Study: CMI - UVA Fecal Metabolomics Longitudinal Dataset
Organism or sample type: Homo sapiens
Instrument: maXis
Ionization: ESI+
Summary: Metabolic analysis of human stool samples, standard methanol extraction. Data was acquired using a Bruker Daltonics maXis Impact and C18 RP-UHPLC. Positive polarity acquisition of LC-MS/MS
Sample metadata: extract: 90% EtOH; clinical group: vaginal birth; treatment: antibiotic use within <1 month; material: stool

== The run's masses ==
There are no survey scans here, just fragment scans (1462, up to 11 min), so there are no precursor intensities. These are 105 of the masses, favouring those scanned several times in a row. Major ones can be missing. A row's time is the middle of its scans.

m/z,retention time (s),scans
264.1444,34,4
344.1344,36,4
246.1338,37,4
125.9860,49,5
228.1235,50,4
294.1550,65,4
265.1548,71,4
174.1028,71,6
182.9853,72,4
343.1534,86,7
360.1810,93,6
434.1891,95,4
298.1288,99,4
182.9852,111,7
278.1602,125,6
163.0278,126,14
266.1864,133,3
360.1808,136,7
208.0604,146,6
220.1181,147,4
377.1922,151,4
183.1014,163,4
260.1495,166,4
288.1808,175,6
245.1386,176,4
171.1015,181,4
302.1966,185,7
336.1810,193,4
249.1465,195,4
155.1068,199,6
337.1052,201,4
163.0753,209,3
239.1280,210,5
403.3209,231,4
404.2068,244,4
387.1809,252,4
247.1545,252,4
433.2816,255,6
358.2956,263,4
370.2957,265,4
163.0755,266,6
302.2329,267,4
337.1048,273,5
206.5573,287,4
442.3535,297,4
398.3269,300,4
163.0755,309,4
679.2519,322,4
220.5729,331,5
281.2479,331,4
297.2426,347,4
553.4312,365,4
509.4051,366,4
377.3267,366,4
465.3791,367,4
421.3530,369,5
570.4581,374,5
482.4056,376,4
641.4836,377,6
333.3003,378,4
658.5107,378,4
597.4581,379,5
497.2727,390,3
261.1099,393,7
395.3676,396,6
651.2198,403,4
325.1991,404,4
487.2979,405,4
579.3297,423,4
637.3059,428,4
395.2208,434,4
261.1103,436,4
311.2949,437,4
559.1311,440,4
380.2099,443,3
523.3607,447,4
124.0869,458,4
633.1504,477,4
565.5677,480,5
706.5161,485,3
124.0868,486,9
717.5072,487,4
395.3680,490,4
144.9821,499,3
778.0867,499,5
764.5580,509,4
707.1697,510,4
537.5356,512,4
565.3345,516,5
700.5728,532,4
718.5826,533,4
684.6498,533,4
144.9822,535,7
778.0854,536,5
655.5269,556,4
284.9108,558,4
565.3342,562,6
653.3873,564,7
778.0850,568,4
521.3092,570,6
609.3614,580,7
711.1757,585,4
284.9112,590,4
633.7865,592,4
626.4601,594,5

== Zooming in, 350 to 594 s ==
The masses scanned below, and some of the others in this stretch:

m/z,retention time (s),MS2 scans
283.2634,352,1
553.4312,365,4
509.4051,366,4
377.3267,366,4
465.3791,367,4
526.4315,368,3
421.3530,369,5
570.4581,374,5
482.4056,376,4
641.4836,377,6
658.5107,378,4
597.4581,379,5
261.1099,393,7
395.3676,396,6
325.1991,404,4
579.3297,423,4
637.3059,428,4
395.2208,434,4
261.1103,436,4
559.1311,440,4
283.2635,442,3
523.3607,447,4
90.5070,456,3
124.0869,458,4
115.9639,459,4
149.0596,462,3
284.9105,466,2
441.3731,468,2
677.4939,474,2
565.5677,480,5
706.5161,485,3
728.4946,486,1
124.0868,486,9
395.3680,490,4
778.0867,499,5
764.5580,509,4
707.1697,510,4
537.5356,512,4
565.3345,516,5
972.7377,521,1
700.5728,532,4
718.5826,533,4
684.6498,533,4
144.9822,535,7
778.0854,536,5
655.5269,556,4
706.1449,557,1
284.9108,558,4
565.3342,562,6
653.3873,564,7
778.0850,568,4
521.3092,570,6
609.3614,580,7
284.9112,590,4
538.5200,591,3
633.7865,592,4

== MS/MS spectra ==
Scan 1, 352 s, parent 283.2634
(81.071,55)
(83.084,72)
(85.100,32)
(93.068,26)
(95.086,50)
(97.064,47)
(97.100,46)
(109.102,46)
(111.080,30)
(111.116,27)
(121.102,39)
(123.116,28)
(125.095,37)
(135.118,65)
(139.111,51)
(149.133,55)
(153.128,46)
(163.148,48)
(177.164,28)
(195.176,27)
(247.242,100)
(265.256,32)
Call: Composition C18H35O2+; not identified further.
Annotated peaks:
- m/z 247.242 C18H31+
- m/z 153.128 C10H17O+
- m/z 149.133 C11H17+
- m/z 139.111 C9H15O+
- m/z 125.095 C8H13O+
- m/z 123.116 C9H15+
- m/z 121.102 C9H13+
- m/z 111.080 C7H11O+
- m/z 109.102 C8H13+
- m/z 95.086 C7H11+
- m/z 81.071 C6H9+

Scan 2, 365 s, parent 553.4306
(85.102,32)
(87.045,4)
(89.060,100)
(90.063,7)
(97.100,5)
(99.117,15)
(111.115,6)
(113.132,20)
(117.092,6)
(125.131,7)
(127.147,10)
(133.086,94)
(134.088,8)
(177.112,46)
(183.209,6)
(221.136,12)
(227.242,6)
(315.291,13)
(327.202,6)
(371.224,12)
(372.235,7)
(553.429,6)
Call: C29H61O9+; most likely C29H60O9 as [M+H]+. No structure assigned. Likely class: Organooxygen compounds.
Annotated peaks:
- m/z 553.429 precursor
- m/z 327.202 C14H31O8+
- m/z 177.112 C8H17O4+
- m/z 133.086 C6H13O3+
- m/z 113.132 C8H17+
- m/z 99.117 C7H15+
- m/z 89.060 C4H9O2+
- m/z 87.045 C4H7O2+
- m/z 85.102 C6H13+
Chance of each structure for C29H60O9 [M+H]+:
- CCCCCCCCCCCCCOCCOCCOCCOCCOCCOCCOCCOCCO (0.36)
- CC(C)CCCCCCCCCCOCCOCCOCCOCCOCCOCCOCCOCCO (0.05)
- none of these (0.59)

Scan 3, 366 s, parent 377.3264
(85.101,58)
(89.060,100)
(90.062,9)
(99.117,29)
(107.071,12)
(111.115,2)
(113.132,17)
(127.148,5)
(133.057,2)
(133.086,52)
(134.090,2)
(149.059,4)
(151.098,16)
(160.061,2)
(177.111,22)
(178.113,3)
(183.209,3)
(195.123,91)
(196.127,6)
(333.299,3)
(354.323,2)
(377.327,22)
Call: C21H45O5+; most likely C21H44O5 as [M+H]+. No structure assigned. Likely class: Organooxygen compounds.
Annotated peaks:
- m/z 377.327 precursor
- m/z 195.123 C8H19O5+
- m/z 127.148 C9H19+
- m/z 113.132 C8H17+
- m/z 107.071 C4H11O3+
- m/z 99.117 C7H15+
- m/z 85.101 C6H13+
Chance of each structure for C21H44O5 [M+H]+:
- 2-[2-[2-(2-tridecoxyethoxy)ethoxy]ethoxy]ethanol, CCCCCCCCCCCCCOCCOCCOCCOCCO (0.43)
- 2-[2-[2-[2-(11-methyldodecoxy)ethoxy]ethoxy]ethoxy]ethanol, CC(C)CCCCCCCCCCOCCOCCOCCOCCO (0.05)
- none of these (0.52)

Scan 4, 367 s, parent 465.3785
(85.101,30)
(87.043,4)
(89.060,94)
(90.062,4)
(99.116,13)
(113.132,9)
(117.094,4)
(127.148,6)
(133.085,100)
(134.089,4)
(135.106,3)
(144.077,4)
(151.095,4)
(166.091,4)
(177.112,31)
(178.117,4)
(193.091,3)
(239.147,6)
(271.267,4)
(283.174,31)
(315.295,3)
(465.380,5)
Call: C25H53O7+; most likely C25H52O7 as [M+H]+. No structure assigned. Likely class: Organooxygen compounds.
Annotated peaks:
- m/z 465.380 precursor
- m/z 127.148 C9H19+
- m/z 113.132 C8H17+
- m/z 85.101 C6H13+

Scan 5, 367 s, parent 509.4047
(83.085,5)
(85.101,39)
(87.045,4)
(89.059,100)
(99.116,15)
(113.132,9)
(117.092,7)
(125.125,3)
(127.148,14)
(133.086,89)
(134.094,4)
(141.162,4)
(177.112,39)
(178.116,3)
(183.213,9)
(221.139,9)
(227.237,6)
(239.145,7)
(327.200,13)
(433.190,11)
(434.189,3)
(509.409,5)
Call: C27H57O8+; most likely C27H56O8 as [M+H]+. No structure assigned. Likely class: Organooxygen compounds.
Annotated peaks:
- m/z 509.409 precursor
- m/z 227.237 C15H31O+
- m/z 127.148 C9H19+
- m/z 113.132 C8H17+
- m/z 99.116 C7H15+
- m/z 87.045 C4H7O2+
- m/z 85.101 C6H13+
- m/z 83.085 C6H11+
Chance of each structure for C27H56O8 [M+H]+:
- CCCCCCCCCCCCCOCCOCCOCCOCCOCCOCCOCCO (0.13)
- CC(C)CCCCCCCCCCOCCOCCOCCOCCOCCOCCOCCO (0.09)
- none of these (0.78)

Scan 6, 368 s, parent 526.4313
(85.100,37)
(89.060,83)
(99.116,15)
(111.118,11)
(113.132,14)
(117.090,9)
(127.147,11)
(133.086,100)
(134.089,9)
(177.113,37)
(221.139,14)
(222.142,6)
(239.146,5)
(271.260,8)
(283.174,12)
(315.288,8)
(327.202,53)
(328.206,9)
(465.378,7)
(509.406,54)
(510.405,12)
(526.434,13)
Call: Appears at about the same time as scan 5, and together they fit one molecule, C27H56O8, as [M+H]+ there and [M+NH4]+ here. So this ion is probably C27H60NO8+.
Annotated peaks:
- m/z 526.434 precursor
- m/z 509.406 C27H57O8+
- m/z 465.378 C25H53O7+
- m/z 327.202 C14H31O8+
- m/z 127.147 C9H19+
- m/z 117.090 C6H13O2+
- m/z 113.132 C8H17+
- m/z 111.118 C8H15+
- m/z 85.100 C6H13+
Chance of each structure for C27H56O8 [M+NH4]+:
- CCCCCCCCCCCCCOCCOCCOCCOCCOCCOCCOCCO (0.19)
- CCCCCCCCCCCC(C)OCCOCCOCCOCCOCCOCCOCCO (in silico) (0.10)
- none of these (0.71)

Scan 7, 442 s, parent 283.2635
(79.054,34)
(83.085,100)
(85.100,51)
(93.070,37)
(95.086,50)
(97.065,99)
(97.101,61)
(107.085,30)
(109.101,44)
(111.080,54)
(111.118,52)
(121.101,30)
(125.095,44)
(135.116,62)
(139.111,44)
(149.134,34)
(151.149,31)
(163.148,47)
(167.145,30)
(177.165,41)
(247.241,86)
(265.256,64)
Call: Composition C18H35O2+; not identified further. Likely class: Fatty Acyls.
Annotated peaks:
- m/z 247.241 C18H31+
- m/z 151.149 C11H19+
- m/z 139.111 C9H15O+
- m/z 135.116 C10H15+
- m/z 121.101 C9H13+
- m/z 111.080 C7H11O+
- m/z 109.101 C8H13+
- m/z 107.085 C8H11+
- m/z 97.101 C7H13+
- m/z 97.065 C6H9O+
- m/z 95.086 C7H11+
- m/z 93.070 C7H9+
- m/z 85.100 C6H13+
- m/z 83.085 C6H11+
- m/z 79.054 C6H7+

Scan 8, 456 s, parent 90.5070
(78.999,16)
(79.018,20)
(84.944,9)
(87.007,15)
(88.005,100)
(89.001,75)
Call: Unknown.

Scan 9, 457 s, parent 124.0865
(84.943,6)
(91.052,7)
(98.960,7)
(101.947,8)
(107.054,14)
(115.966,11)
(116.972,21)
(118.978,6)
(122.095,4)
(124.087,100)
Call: Ion formula probably C6H10N3+. This scan alone may not settle the call.

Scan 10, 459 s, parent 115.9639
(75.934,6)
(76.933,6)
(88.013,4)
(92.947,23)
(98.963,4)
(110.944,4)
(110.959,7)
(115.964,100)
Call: Reads as inorganic or metal-containing ion.

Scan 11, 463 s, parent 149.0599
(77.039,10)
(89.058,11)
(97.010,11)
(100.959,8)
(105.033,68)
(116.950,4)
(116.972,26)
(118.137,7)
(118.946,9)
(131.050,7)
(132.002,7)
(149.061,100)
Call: Composition C9H9O2+; not identified further. Possibly formed in the source.
Annotated peaks:
- m/z 149.061 precursor
- m/z 131.050 C9H7O+
- m/z 105.033 C7H5O+
- m/z 77.039 C6H5+

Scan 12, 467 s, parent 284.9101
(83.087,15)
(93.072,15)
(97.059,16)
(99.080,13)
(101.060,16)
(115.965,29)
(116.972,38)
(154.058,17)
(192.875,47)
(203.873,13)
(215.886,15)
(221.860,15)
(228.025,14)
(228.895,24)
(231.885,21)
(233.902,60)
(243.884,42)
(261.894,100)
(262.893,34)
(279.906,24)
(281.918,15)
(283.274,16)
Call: Reads as inorganic or metal-containing ion.

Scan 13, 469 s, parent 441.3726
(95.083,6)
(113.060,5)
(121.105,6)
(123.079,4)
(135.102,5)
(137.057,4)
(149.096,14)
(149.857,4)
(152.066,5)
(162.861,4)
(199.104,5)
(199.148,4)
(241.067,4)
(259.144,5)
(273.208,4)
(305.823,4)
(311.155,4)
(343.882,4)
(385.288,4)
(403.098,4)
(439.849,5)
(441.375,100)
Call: Low-mass fragments fit 149.096 C10H13O+, 135.102 C6H15O3+, 113.060 C6H9O2+.

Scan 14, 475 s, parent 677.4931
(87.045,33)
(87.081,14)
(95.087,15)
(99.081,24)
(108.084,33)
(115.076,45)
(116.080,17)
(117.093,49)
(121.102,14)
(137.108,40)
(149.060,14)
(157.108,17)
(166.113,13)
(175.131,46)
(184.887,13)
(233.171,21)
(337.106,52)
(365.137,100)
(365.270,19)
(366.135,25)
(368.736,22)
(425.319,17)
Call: Low-mass fragments fit 99.081 C6H11O+.

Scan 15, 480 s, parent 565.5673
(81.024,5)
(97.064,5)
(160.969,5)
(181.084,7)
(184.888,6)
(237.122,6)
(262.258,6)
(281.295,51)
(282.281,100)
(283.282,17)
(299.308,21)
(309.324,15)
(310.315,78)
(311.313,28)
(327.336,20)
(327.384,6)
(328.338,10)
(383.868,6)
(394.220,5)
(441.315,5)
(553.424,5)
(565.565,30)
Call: Composition C36H73N2O2+; not identified further. This scan alone may not settle the call.

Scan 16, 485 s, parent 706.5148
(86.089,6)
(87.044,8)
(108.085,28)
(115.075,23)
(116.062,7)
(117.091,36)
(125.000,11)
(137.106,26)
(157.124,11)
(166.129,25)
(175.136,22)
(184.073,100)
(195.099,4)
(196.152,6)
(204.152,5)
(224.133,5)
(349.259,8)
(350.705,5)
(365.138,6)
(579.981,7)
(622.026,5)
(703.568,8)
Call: Low-mass fragments fit 117.091 C6H13O2+, 115.075 C6H11O2+, 87.044 C4H7O2+.

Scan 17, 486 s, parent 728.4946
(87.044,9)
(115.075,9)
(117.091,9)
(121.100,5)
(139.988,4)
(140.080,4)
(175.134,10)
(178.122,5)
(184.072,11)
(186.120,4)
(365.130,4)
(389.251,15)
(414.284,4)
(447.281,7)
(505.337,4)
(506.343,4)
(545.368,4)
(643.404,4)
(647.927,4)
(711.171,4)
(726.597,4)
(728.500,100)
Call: Low-mass fragments fit 117.091 C6H13O2+, 115.075 C6H11O2+, 87.044 C4H7O2+.

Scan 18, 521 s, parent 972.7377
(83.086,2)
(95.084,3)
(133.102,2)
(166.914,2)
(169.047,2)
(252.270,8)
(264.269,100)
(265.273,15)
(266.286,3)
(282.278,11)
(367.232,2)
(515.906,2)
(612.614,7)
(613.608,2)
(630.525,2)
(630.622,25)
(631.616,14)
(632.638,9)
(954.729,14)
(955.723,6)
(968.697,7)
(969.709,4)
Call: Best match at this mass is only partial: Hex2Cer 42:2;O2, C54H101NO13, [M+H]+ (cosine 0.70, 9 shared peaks).

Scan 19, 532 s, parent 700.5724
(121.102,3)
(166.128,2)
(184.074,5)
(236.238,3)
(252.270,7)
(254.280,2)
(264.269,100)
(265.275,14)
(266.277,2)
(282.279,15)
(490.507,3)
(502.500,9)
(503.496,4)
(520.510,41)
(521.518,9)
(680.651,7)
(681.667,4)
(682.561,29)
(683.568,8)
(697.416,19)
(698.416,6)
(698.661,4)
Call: Fragments are those of a hexosylceramide. Mass fits HexCer 18:1;O2/16:0, C40H77NO8, as [M+H]+.
Annotated peaks:
- m/z 682.561 C40H76NO7+
- m/z 520.510 C34H66NO2+
- m/z 282.279 C18H36NO+
- m/z 264.269 C18H34N+

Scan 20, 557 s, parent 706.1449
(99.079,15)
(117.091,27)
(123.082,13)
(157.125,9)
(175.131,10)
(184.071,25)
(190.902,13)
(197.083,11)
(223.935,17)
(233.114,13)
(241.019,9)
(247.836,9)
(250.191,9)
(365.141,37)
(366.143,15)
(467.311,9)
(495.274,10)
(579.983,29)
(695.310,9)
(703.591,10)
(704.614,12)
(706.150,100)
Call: Low-mass fragments fit 117.091 C6H13O2+.

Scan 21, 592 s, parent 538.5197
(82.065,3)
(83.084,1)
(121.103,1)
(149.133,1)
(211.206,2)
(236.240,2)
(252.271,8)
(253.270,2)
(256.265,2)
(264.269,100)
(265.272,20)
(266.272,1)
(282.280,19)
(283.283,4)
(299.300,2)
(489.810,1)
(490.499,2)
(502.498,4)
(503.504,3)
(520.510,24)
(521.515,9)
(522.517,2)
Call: Cer 18:1;O2/16:0, C34H67NO3, [M+H]+; ceramide by its class-specific fragments.
Annotated peaks:
- m/z 520.510 C34H66NO2+
- m/z 502.498 C34H64NO+
- m/z 264.269 C18H34N+

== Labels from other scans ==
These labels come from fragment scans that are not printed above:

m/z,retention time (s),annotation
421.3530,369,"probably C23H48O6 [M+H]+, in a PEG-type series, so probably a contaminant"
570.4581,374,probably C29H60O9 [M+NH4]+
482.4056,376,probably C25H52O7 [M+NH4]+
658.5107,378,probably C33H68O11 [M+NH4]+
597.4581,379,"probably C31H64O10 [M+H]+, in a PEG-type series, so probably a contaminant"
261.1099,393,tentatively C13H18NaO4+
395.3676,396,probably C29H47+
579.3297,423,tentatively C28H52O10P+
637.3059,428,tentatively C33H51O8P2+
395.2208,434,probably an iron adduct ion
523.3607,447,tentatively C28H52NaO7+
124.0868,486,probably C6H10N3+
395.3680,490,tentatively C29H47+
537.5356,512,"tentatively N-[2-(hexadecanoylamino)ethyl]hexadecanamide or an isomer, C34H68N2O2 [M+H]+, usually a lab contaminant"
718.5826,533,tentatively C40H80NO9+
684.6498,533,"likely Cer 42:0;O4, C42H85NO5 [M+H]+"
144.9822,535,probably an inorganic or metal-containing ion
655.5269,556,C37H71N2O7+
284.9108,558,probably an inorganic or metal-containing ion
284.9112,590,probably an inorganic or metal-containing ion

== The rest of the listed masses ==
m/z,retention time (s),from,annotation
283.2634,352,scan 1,C18H35O2+
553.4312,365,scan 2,"probably C29H60O9 [M+H]+, in a PEG-type series, so probably a contaminant"
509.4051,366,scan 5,"probably C27H56O8 [M+H]+, in a PEG-type series, so probably a contaminant"
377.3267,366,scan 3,"probably C21H44O5 [M+H]+, in a PEG-type series, so probably a contaminant"
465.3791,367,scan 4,"probably C25H52O7 [M+H]+, in a PEG-type series, so probably a contaminant"
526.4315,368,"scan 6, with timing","probably [M+NH4]+ of the molecule that gives 509.4051 (C27H56O8), in a PEG-type series, so probably a contaminant"
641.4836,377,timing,probably [M+H]+ of the molecule that gives 658.5107 (C33H68O11)
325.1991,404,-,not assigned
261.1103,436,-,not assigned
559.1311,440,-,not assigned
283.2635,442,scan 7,C18H35O2+
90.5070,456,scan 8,not assigned
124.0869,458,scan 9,tentatively C6H10N3+
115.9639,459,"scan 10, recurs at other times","probably an inorganic or metal-containing ion (perhaps background, or a peak's tail)"
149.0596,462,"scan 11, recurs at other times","C9H9O2+ (perhaps background, or a peak's tail)"
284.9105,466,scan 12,probably an inorganic or metal-containing ion
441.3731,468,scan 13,not assigned
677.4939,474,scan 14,not assigned
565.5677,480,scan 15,probably C36H73N2O2+
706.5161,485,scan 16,not assigned
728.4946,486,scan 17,not assigned
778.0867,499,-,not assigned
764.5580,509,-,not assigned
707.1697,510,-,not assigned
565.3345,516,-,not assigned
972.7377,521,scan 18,not assigned
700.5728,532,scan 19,"HexCer 18:1;O2/16:0, C40H77NO8 [M+H]+"
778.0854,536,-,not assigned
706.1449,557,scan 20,not assigned
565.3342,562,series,"likely a PEG-type polymer or detergent, one of a series with steps of C2H4O"
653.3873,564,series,"likely a PEG-type polymer or detergent, one of a series with steps of C2H4O"
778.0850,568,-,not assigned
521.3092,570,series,"likely a PEG-type polymer or detergent, one of a series with steps of C2H4O"
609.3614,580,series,"likely a PEG-type polymer or detergent, one of a series with steps of C2H4O"
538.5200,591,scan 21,"Cer 18:1;O2/16:0, C34H67NO3 [M+H]+"
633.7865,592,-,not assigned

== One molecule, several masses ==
- At 366 s, 2 masses probably come from one molecule, C27H56O8, in a PEG-type series, so probably a contaminant: 509.4051 [M+H]+ and 526.4315 [M+NH4]+.
- At 378 s, 2 masses probably come from one molecule, C33H68O11: 658.5107 [M+NH4]+ and 641.4836 [M+H]+.